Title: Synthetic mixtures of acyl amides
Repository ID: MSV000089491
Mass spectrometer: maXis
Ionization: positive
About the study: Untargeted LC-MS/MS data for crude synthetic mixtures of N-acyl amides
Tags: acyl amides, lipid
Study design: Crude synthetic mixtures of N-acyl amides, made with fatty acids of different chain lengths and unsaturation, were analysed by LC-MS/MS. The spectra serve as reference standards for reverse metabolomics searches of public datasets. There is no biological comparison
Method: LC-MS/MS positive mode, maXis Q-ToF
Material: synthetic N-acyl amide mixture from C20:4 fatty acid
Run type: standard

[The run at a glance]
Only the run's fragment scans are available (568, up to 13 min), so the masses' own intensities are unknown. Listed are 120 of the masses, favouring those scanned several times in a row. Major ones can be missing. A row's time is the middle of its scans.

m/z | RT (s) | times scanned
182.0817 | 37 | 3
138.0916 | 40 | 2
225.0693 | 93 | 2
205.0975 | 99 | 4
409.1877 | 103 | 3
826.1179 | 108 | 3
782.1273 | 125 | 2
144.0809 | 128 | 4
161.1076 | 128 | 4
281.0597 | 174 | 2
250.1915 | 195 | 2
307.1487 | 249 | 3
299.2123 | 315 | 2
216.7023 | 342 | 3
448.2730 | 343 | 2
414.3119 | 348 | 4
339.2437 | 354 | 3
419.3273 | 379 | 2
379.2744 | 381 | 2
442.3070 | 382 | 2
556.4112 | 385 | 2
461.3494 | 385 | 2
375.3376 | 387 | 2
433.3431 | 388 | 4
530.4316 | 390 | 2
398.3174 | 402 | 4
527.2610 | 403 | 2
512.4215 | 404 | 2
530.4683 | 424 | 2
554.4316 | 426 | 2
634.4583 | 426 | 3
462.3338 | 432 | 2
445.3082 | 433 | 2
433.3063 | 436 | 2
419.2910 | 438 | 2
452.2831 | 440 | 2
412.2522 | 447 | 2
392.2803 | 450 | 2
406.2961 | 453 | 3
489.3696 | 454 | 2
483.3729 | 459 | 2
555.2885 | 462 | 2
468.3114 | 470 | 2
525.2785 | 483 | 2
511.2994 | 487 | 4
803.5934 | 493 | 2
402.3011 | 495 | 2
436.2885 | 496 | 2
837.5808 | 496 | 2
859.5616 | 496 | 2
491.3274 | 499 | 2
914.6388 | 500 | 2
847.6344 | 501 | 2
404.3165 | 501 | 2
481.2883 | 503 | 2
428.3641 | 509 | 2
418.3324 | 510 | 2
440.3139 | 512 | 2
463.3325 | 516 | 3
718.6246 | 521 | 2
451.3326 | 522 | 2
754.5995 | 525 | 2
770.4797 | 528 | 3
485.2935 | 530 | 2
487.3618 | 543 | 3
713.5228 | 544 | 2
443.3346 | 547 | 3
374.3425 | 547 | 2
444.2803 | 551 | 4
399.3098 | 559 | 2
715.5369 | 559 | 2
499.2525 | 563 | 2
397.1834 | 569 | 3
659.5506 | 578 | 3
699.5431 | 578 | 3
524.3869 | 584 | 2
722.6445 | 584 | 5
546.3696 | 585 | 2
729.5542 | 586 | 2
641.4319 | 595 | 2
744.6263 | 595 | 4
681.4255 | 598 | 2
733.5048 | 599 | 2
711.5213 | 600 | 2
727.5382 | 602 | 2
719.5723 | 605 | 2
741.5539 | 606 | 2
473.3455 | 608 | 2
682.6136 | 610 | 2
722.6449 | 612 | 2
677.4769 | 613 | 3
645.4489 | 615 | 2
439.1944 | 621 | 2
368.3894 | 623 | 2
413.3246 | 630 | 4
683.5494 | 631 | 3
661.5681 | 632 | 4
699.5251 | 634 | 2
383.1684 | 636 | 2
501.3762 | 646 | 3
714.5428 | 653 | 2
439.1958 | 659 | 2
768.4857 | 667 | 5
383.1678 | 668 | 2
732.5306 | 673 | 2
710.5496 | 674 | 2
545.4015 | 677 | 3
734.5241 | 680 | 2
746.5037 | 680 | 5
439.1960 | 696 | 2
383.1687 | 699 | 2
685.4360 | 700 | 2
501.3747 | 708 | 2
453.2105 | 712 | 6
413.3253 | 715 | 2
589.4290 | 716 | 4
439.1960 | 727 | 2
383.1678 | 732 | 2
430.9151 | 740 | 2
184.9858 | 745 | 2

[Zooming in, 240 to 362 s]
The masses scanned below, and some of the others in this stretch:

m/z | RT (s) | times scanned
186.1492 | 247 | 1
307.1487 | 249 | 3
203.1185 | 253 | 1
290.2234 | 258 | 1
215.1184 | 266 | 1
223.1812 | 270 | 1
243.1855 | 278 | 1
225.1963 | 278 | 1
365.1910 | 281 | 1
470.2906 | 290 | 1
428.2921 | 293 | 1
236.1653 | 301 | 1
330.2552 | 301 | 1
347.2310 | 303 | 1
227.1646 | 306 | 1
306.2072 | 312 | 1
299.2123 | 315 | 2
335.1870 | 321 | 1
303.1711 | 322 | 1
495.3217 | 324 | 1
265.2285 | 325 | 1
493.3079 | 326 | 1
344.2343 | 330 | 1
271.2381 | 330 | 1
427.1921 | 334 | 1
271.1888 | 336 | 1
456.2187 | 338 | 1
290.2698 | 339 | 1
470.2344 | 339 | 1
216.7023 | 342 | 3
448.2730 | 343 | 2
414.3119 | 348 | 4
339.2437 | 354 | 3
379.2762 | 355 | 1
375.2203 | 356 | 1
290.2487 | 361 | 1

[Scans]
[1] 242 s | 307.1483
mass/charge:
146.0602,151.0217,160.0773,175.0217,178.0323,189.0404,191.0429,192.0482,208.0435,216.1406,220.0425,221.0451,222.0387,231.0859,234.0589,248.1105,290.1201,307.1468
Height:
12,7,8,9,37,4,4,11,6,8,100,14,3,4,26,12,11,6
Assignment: Ranked ion formulas (unconfirmed): C16H23N2O2S+ 0.69. If right, neutral C16H22N2O2S, [M+H]+. Assuming C16H23N2O2S+: fragment formulas: 248.1105 C14H18NOS+, 234.0589 C12H12NO2S+, 220.0425 C11H10NO2S+, 208.0435 C10H10NO2S+, 192.0482 C10H10NOS+, 178.0323 C9H8NOS+, 175.0217 C10H7OS+, 151.0217 C8H7OS+, 146.0602 C9H8NO+. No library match.

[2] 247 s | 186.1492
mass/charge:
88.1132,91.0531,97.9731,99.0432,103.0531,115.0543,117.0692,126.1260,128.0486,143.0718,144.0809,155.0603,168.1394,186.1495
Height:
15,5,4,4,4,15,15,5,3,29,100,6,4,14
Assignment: Ion formula probably C10H20NO2+. Some main peaks are unassigned, so the spectrum may be mixed.

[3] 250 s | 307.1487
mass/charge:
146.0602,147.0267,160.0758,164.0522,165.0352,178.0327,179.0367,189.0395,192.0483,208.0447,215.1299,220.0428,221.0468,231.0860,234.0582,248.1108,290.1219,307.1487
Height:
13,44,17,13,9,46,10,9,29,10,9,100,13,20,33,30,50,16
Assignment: Losses from the precursor: NH3 to 290.1219. Ranked ion formulas (unconfirmed): C16H23N2O2S+ 0.30. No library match.

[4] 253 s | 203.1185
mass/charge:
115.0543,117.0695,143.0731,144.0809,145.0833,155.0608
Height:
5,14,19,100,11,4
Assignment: Level 2: N-Acetyltryptamine | C12H14N2O | [M+H]+ | C(Cc1c[nH]c2ccccc12)NC(C)=O.
Peak formulas, by exact mass: 155.0608 C10H7N2+ | 143.0731 C10H9N+• | 117.0695 C9H9+ loss of C3H6N2O | 115.0543 C9H7+ loss of C3H8N2O

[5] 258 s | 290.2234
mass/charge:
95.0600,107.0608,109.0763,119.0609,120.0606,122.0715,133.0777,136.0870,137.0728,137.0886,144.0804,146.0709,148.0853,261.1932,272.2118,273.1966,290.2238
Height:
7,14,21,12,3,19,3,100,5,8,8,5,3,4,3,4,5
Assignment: Ion formula probably C17H28N3O+.
Peak formulas, by exact mass: 290.2238 C17H28N3O+ (precursor) | 146.0709 C8H8N3+ | 136.0870 C7H10N3+ | 122.0715 C6H8N3+ | 119.0609 C7H7N2+ | 109.0763 C6H9N2+ | 107.0608 C6H7N2+ | 95.0600 C5H7N2+

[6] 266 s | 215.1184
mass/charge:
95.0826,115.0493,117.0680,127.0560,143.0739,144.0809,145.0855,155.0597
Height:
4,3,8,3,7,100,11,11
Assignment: Ranked ion formulas (unconfirmed): C13H15N2O+ 0.35. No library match.

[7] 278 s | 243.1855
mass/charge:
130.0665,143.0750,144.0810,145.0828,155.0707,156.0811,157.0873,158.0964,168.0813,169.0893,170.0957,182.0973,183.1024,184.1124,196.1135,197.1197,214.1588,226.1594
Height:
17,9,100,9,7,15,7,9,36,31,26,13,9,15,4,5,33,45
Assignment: Likely formula C16H22N2 ([M+H]+, ion C16H23N2+).
Possible structures for C16H22N2 [M+H]+ (probability): 0.14 1-pentyl-2,3,4,9-tetrahydro-1H-pyrido[3,4-b]indole, CCCCCC1NCCc2c1[nH]c1ccccc21 | 0.05 CCCCC1(C)NCCc2c1[nH]c1ccccc21 (in silico) | 0.81 other
Peak formulas, by exact mass: 226.1594 C16H20N+ loss of NH3 | 214.1588 C15H20N+ loss of CH3N | 184.1124 C13H14N+ loss of C3H9N | 170.0957 C12H12N+ loss of C4H11N | 169.0893 C12H11N+• | 158.0964 C11H12N+ loss of C5H11N | 156.0811 C11H10N+ loss of C5H13N

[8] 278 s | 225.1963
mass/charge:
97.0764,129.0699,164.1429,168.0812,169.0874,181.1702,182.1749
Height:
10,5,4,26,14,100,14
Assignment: Fragments with one fitting formula: 97.0764 C5H9N2+. Ranked ion formulas (unconfirmed): C13H25N2O+ 0.35. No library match.

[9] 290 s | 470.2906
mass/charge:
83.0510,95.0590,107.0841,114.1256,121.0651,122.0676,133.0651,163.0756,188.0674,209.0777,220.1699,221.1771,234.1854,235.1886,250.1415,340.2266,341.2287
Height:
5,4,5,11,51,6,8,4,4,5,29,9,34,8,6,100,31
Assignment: Ion formula probably C28H40NO5+.
Peak formulas, by exact mass: 340.2266 C22H30NO2+ | 234.1854 C15H24NO+ | 220.1699 C14H22NO+ | 163.0756 C10H11O2+ | 133.0651 C9H9O+ | 121.0651 C8H9O+

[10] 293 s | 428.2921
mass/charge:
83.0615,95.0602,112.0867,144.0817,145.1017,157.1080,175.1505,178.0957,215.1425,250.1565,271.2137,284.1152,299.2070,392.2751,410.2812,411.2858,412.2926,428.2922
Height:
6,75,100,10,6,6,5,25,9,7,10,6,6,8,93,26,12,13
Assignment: Likely formula C25H37N3O3 ([M+H]+, ion C25H38N3O3+).
Peak formulas, by exact mass: 428.2922 C25H38N3O3+ (precursor) | 410.2812 C25H36N3O2+ loss of H2O | 215.1425 C15H19O+ | 145.1017 C11H13+ | 112.0867 C5H10N3+ | 95.0602 C5H7N2+

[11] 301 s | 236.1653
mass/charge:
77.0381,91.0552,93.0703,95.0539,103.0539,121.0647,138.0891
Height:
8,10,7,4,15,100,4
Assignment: Composition C14H22NO2+; not identified further.
Peak formulas, by exact mass: 121.0647 C8H9O+ | 103.0539 C8H7+ | 93.0703 C7H9+ | 91.0552 C7H7+ | 77.0381 C6H5+

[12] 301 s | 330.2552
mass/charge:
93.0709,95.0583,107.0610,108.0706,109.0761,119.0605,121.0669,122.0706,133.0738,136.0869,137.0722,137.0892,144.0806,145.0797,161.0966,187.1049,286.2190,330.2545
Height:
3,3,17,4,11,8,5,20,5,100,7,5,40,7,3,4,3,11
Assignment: Fragments with one fitting formula: 136.0869 C7H10N3+, 119.0605 C7H7N2+, 109.0761 C6H9N2+, 107.0610 C6H7N2+. Ranked ion formulas (unconfirmed): C20H32N3O+ 0.11. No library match.

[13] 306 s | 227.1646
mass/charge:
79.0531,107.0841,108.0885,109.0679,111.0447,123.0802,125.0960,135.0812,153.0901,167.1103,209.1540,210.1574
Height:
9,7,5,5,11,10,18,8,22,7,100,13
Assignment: Ion formula probably C13H23O3+. Another ion of the same compound would help confirm this.
Peak formulas, by exact mass: 209.1540 C13H21O2+ loss of H2O | 125.0960 C8H13O+ | 123.0802 C8H11O+ | 111.0447 C6H7O2+

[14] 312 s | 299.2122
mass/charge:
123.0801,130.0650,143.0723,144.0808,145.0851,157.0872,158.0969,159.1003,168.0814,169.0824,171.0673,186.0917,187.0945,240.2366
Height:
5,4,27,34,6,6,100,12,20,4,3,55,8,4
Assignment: Likely formula C19H26N2O ([M+H]+, ion C19H27N2O+).
Peak formulas, by exact mass: 186.0917 C12H12NO+ | 168.0814 C12H10N+ | 158.0969 C11H12N+ | 143.0723 C10H9N+• | 123.0801 C8H11O+

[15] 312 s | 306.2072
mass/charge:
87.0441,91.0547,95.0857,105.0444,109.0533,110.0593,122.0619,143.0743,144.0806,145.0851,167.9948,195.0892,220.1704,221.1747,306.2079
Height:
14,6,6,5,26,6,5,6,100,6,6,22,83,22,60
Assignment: Ion formula probably C18H28NO3+.
Peak formulas, by exact mass: 306.2079 C18H28NO3+ (precursor) | 220.1704 C14H22NO+ loss of C4H6O2 | 195.0892 C10H13NO3+• | 109.0533 C6H7NO+• | 95.0857 C7H11+ | 91.0547 C7H7+ | 87.0441 C4H7O2+

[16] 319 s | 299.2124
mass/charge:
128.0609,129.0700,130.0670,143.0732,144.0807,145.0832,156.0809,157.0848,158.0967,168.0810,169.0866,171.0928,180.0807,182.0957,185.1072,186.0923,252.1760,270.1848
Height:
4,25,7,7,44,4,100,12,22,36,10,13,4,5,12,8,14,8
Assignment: Likely formula C19H26N2O ([M+H]+, ion C19H27N2O+).
Peak formulas, by exact mass: 270.1848 C18H24NO+ loss of CH3N | 252.1760 C18H22N+ loss of CH5NO | 186.0923 C12H12NO+ | 185.1072 C12H13N2+ | 182.0957 C13H12N+ | 171.0928 C11H11N2+ | 168.0810 C12H10N+ | 158.0967 C11H12N+ | 156.0809 C11H10N+ | 129.0700 C10H9+

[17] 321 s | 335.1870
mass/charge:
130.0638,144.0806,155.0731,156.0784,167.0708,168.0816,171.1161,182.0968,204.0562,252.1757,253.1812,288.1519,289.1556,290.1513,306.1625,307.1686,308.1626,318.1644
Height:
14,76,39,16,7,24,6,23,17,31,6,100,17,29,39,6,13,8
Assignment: Fragments with one fitting formula: 168.0816 C12H10N+, 167.0708 C9H11O3+. Formula: undetermined. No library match.

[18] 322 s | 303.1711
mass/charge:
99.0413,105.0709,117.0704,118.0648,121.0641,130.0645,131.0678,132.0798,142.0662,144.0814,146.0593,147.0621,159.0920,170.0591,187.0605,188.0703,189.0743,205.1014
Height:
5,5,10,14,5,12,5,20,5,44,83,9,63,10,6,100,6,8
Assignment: Likely formula C17H22N2O3 ([M+H]+, ion C17H23N2O3+).
Possible structures for C17H22N2O3 [M+H]+ (probability): 0.09 2-(hexanoylamino)-3-(1H-indol-3-yl)propanoic acid, CCCCCC(=O)NC(Cc1c[nH]c2ccccc12)C(=O)O (in silico) | 0.08 3-(1H-indol-3-yl)-2-(3-methylpentanoylamino)propanoic acid, CCC(C)CC(=O)NC(Cc1c[nH]c2ccccc12)C(=O)O | 0.07 CC(C)C(C)C(=O)NC(Cc1c[nH]c2ccccc12)C(=O)O | 0.76 other
Peak formulas, by exact mass: 205.1014 C16H13+ | 188.0703 C11H10NO2+ | 159.0920 C10H11N2+ | 146.0593 C9H8NO+ | 142.0662 C10H8N+ | 130.0645 C9H8N+ | 121.0641 C8H9O+ | 118.0648 C8H8N+ | 117.0704 C9H9+ | 105.0709 C8H9+

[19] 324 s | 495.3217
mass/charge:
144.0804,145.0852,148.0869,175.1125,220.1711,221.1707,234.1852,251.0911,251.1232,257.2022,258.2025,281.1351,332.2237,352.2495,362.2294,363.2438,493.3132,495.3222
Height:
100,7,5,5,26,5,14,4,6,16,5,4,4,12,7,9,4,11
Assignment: Fragments with one fitting formula: 148.0869 C8H10N3+. Formula: undetermined. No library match.

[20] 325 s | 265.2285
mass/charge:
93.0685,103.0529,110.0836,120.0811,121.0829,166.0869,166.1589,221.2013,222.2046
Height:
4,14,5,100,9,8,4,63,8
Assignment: Ranked ion formulas (unconfirmed): C16H29N2O+ 0.68. If right, neutral C16H28N2O, [M+H]+. Assuming C16H29N2O+: peaks explained: 221.2013 C14H25N2+, 166.1589 C11H20N+, 120.0811 C8H10N+. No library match.

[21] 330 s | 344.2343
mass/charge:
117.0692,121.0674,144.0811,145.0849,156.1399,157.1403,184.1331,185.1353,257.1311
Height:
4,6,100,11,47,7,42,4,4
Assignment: Likely formula C20H29N3O2 ([M+H]+, ion C20H30N3O2+).
Peak formulas, by exact mass: 184.1331 C10H18NO2+ | 117.0692 C9H9+

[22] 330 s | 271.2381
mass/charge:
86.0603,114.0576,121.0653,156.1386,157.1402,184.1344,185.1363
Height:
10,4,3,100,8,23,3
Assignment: Fragments with one fitting formula: 156.1386 C9H18NO+, 86.0603 C4H8NO+. Ranked ion formulas (unconfirmed): C15H31N2O2+ 0.38. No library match.

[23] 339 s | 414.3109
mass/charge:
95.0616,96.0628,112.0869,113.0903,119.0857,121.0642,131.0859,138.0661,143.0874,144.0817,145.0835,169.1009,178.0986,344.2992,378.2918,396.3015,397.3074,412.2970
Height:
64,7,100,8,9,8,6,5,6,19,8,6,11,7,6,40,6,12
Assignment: Likely formula C25H39N3O2 ([M+H]+, ion C25H40N3O2+).
Peak formulas, by exact mass: 396.3015 C25H38N3O+ loss of H2O | 378.2918 C25H36N3+ loss of 2 H2O | 178.0986 C9H12N3O+ | 169.1009 C13H13+ | 138.0661 C6H8N3O+ | 131.0859 C10H11+ | 121.0642 C8H9O+ | 119.0857 C9H11+ | 112.0869 C5H10N3+

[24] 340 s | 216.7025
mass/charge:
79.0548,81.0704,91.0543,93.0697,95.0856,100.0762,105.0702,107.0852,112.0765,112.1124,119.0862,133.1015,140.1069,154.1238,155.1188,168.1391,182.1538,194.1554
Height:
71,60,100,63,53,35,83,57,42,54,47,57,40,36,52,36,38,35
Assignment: Formula: undetermined. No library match.

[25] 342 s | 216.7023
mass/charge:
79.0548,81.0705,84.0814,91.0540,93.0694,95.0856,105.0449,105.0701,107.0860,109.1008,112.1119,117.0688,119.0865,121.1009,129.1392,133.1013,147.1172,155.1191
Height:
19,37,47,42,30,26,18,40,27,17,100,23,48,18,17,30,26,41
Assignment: Formula: undetermined. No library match.

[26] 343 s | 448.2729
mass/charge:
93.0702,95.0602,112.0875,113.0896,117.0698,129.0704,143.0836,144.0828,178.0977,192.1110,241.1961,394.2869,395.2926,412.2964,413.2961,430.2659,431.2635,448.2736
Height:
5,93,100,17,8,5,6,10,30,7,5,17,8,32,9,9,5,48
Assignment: Losses from the precursor: HCl to 412.2964. Fragments with one fitting formula: 129.0704 C10H9+, 117.0698 C9H9+, 95.0602 C5H7N2+, 93.0702 C7H9+. Ranked ion formulas (unconfirmed): C25H39ClN3O2+ 0.45. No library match.

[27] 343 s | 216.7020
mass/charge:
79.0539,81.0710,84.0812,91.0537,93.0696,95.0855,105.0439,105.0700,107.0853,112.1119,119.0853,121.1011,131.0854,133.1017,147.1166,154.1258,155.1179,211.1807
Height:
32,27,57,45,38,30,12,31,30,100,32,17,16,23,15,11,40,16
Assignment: Formula: undetermined. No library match.

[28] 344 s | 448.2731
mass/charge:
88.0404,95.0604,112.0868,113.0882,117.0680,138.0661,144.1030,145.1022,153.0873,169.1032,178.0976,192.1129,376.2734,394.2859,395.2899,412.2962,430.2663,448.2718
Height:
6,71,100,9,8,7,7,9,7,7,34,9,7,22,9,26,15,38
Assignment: Losses from the precursor: HCl to 412.2962. Fragments with one fitting formula: 138.0661 C6H8N3O+, 112.0868 C5H10N3+, 95.0604 C5H7N2+. Ranked ion formulas (unconfirmed): C25H39ClN3O2+ 0.09. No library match.

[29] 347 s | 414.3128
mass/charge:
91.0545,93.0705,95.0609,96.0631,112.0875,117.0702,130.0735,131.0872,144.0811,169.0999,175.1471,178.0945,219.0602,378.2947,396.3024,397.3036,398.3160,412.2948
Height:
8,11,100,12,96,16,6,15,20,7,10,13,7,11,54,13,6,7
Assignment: Level 3: related to *NCCc1ncc[nH]1 with * = one 20:5 acyl chain, with +H2O (+18.0106 Da). Ion formula C25H40N3O2+. The formula is firmer than the structure.
Peak formulas, by exact mass: 396.3024 C25H38N3O+ loss of H2O | 117.0702 C9H9+ | 112.0875 C5H10N3+ | 95.0609 C5H7N2+ | 93.0705 C7H9+ | 91.0545 C7H7+

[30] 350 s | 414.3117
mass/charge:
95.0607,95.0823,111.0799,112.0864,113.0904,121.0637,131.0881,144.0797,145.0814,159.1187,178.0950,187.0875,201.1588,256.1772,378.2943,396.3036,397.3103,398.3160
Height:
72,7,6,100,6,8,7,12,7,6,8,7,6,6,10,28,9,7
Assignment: Likely formula C25H39N3O2 ([M+H]+, ion C25H40N3O2+).
Peak formulas, by exact mass: 187.0875 C11H11N2O+ | 112.0864 C5H10N3+ | 111.0799 C7H11O+ | 95.0607 C5H7N2+

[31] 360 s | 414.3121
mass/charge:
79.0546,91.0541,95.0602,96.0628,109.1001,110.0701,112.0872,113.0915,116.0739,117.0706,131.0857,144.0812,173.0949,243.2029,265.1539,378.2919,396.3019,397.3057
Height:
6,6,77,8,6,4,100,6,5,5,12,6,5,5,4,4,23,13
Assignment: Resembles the [M+H]+ spectrum of *NCCc1ncc[nH]1 with * = one 20:5 acyl chain (m/z 396.3009); the precursor differs by +H2O. Ion formula C25H40N3O2+. Likely change: water added: a hydrated form, or a less dehydrated ion of the same compound. The scaffold is a hypothesis.
Peak formulas, by exact mass: 396.3019 C25H38N3O+ loss of H2O | 378.2919 C25H36N3+ loss of 2 H2O | 131.0857 C10H11+ | 117.0706 C9H9+ | 112.0872 C5H10N3+ | 95.0602 C5H7N2+ | 91.0541 C7H7+ | 79.0546 C6H7+

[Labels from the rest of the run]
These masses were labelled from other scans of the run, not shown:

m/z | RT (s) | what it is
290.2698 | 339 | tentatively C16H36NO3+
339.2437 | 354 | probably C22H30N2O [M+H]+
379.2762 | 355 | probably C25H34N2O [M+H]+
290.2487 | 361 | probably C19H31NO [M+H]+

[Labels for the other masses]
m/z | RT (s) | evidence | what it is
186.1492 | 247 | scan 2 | tentatively C10H20NO2+ (the spectrum may be mixed)
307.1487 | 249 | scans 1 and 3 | unlabelled
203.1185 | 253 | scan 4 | putatively N-Acetyltryptamine, C12H14N2O [M+H]+
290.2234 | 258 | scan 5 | tentatively C17H28N3O+
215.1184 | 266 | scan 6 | unlabelled
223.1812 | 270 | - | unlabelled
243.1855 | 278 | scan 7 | probably C16H22N2 [M+H]+
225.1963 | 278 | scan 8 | unlabelled
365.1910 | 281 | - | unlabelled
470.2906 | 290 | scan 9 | tentatively C28H40NO5+
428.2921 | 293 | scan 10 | probably C25H37N3O3 [M+H]+
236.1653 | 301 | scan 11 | C14H22NO2+
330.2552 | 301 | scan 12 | unlabelled
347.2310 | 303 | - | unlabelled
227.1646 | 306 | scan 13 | tentatively C13H23O3+
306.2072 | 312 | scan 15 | tentatively C18H28NO3+
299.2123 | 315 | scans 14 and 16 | probably C19H26N2O [M+H]+
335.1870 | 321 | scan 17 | unlabelled
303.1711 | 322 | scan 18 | probably C17H22N2O3 [M+H]+
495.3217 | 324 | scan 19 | unlabelled
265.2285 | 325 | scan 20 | unlabelled
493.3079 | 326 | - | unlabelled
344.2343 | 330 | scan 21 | probably C20H29N3O2 [M+H]+
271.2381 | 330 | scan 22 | unlabelled
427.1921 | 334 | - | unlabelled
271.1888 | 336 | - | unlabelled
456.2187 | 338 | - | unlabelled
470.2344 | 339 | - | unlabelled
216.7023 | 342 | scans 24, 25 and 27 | unlabelled
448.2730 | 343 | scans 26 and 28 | unlabelled
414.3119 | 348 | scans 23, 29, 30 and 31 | probably C25H39N3O2 [M+H]+
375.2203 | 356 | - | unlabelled